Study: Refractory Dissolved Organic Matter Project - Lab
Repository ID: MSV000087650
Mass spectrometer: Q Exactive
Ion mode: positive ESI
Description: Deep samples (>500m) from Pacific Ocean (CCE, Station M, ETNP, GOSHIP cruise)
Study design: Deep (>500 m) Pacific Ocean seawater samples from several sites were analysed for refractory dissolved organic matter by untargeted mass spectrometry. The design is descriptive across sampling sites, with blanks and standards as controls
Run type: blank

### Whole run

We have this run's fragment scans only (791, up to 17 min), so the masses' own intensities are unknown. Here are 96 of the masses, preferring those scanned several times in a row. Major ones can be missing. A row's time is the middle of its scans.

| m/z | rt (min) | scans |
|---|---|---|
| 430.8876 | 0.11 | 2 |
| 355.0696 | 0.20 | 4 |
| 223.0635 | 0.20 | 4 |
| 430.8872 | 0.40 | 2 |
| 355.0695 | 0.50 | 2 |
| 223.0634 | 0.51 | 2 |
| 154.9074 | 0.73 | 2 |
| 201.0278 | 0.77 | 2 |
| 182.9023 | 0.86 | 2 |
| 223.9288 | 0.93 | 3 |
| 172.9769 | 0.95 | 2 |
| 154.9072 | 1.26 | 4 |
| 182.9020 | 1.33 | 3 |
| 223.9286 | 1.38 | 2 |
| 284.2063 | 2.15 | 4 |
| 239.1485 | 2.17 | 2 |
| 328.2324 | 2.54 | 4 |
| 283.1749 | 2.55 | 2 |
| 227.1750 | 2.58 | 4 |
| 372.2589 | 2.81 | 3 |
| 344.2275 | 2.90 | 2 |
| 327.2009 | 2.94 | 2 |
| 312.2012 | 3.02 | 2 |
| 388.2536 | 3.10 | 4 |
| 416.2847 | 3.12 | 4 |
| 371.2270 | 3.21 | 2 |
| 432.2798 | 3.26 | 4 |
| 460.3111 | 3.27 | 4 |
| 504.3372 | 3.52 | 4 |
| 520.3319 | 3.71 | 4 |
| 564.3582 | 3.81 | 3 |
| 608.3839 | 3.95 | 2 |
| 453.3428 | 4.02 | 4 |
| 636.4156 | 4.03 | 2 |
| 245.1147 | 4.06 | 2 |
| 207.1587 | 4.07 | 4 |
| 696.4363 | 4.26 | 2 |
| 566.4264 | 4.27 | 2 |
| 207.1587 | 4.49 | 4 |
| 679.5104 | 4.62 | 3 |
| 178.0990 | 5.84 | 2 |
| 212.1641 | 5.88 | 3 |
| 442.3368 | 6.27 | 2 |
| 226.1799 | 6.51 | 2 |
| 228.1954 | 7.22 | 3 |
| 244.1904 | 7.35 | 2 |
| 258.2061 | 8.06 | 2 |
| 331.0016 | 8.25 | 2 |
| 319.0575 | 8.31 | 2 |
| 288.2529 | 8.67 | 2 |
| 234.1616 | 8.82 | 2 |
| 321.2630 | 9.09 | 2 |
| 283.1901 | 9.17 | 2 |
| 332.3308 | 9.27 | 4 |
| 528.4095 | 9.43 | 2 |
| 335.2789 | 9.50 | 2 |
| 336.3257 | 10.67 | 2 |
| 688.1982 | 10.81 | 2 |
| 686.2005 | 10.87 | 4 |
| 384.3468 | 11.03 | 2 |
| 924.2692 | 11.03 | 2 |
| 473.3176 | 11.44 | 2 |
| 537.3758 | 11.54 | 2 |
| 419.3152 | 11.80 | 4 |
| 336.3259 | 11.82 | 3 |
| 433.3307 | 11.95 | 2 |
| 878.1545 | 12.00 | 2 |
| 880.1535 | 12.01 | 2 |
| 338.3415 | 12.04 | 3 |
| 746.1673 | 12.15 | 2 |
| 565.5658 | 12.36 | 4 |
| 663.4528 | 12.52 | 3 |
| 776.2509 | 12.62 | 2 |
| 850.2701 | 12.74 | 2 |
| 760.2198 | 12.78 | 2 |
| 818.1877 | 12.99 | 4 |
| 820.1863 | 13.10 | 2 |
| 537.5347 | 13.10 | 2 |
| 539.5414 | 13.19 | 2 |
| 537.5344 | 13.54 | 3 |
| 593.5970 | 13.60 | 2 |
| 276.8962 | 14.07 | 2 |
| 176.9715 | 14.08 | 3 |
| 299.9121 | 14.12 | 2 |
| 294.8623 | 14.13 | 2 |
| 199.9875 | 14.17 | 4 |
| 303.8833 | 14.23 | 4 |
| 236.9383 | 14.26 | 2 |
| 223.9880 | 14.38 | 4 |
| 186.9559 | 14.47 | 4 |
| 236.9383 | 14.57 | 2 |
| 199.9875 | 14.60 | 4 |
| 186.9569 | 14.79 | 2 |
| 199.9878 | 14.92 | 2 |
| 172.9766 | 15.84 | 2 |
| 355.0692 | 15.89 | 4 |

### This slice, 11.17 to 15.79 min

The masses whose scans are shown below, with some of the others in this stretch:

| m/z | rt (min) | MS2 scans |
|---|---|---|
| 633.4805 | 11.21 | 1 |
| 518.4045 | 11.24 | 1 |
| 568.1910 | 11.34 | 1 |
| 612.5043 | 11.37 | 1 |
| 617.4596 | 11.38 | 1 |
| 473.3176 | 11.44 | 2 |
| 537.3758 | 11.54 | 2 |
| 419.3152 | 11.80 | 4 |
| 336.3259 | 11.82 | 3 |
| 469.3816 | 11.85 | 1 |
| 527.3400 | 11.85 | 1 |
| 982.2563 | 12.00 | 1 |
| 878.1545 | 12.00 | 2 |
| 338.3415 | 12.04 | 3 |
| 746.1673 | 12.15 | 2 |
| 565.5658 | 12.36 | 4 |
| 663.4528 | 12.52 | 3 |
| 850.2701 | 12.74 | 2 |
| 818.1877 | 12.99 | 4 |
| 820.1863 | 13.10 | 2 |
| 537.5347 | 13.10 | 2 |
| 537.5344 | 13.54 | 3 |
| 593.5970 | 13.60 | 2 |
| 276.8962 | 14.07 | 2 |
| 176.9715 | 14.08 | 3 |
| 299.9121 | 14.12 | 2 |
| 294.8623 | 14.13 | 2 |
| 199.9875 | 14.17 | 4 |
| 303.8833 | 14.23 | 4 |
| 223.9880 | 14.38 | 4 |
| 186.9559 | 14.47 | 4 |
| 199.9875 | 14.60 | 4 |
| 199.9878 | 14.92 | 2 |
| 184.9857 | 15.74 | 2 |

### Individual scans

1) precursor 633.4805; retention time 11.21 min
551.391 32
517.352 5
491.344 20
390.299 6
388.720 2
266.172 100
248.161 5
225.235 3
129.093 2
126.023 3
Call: Ion formula probably C35H66N2NaO6+. This ion alone may not settle the call. Confidence 0.60.

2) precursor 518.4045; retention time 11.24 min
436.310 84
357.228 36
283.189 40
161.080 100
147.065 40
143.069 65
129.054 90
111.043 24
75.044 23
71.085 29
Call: Assigned ions: 283.189 C16H27O4+, 161.080 C7H13O4+, 147.065 C6H11O4+, 143.069 C7H11O3+, 129.054 C6H9O3+, 71.085 C5H11+. Ion formula probably C28H56NO7+. Confidence 0.81.

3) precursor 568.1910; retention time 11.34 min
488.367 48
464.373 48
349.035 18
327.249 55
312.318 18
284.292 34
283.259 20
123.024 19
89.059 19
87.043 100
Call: Low-mass fragments fit 89.059 C4H9O2+, 87.043 C4H7O2+. Possible markers: 89.059 (polyethylene glycol unit).

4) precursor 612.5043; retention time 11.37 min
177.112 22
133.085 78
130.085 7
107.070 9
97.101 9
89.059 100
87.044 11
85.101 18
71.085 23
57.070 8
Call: Tentatively CCCCCCCCCCCCCCCCOCCOCCOCCOCCOCCOCCOCCOCCO or a related isomer (C32H66O9, [M+NH4]+). Confidence 0.70. Likely class: Organooxygen compounds.

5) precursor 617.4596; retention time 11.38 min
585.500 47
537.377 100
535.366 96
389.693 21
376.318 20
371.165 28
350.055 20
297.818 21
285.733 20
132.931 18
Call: Appears at about the same time as scan 4, and together they fit one molecule, C32H66O9, as [M+NH4]+ there and [M+Na]+ here. So this ion is probably C32H66NaO9+.

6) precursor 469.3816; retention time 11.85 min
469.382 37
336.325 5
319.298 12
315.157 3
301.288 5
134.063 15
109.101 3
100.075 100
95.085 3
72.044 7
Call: Low-mass fragments fit 100.075 C5H10NO+, 72.044 C3H6NO+. Formula candidates: C27H53N2O2S+, score 0.89. Top candidate: [M+H]+ of C27H52N2O2S.

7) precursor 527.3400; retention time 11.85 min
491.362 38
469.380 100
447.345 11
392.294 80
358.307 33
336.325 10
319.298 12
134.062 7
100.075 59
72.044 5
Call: Precursor loses HCl to 491.362. Low-mass fragments fit 100.075 C5H10NO+, 72.044 C3H6NO+.

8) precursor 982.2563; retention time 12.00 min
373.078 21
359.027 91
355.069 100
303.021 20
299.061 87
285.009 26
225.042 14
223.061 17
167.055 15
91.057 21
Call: Likely siloxane background ion. Confidence 0.95.

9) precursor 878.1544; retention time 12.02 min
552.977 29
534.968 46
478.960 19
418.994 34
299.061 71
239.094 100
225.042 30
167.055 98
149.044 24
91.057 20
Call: Likely siloxane background ion. Confidence 0.95.

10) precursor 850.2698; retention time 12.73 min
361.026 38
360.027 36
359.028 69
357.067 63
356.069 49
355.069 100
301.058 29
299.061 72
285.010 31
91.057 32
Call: Likely siloxane background ion. Confidence 0.95.

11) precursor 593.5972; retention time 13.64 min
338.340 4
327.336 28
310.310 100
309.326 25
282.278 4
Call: Likely CCCCCCCCCCCCCCCCCC(=O)NCCNC(=O)CCCCCCCCCCCCCCCCC or a close isomer (C38H76N2O2, [M+H]+). Confidence 0.75.

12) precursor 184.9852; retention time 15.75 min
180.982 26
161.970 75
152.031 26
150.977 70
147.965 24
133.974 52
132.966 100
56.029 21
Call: Likely inorganic or metal-containing ion. Confidence 0.65.

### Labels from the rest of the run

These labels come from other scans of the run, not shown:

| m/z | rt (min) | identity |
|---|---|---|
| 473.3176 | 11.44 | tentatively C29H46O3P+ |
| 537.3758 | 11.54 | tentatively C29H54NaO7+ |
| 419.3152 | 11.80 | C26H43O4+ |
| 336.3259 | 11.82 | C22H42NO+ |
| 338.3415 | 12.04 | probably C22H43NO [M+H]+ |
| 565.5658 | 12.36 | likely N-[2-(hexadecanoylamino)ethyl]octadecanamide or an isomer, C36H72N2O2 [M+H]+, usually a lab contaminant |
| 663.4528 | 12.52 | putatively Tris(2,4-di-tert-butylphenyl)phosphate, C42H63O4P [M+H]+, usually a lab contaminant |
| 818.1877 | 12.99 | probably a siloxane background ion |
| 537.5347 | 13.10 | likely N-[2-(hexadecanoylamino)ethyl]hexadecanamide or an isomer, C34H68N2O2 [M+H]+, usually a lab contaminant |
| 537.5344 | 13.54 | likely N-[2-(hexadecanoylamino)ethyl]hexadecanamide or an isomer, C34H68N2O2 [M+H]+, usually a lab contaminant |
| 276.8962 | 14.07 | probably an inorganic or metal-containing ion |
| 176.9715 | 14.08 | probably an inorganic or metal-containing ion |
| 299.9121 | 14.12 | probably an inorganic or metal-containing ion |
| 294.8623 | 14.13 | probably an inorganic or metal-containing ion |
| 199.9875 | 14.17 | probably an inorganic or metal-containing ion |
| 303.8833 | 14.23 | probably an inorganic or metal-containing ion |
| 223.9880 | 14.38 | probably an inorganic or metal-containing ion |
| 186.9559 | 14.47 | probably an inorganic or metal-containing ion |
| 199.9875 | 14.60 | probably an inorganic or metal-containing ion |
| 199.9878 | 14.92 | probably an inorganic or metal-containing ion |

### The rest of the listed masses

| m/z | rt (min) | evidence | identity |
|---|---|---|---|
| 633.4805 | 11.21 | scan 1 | tentatively C35H66N2NaO6+ |
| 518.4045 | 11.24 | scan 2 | tentatively C28H56NO7+ |
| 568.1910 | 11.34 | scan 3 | no label |
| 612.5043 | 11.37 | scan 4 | tentatively CCCCCCCCCCCCCCCCOCCOCCOCCOCCOCCOCCOCCOCCO or an isomer, C32H66O9 [M+NH4]+, usually a lab contaminant |
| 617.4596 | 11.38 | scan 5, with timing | probably [M+Na]+ of the molecule that gives 612.5043 (tentatively CCCCCCCCCCCCCCCCOCCOCCOCCOCCOCCOCCOCCOCCO or an isomer), usually a lab contaminant |
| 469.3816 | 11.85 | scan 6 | no label |
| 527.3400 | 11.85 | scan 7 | no label |
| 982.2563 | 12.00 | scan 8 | probably a siloxane background ion |
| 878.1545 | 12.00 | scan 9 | probably a siloxane background ion |
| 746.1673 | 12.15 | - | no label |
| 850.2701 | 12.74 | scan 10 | probably a siloxane background ion |
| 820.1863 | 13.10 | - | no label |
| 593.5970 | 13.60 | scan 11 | likely CCCCCCCCCCCCCCCCCC(=O)NCCNC(=O)CCCCCCCCCCCCCCCCC or an isomer, C38H76N2O2 [M+H]+, usually a lab contaminant |
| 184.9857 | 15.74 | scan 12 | probably an inorganic or metal-containing ion |

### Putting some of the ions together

- At 11.37 min, 2 masses probably come from one molecule, tentatively CCCCCCCCCCCCCCCCOCCOCCOCCOCCOCCOCCOCCOCCO or an isomer (C32H66O9), usually a lab contaminant: 612.5043 [M+NH4]+ and 617.4596 [M+Na]+.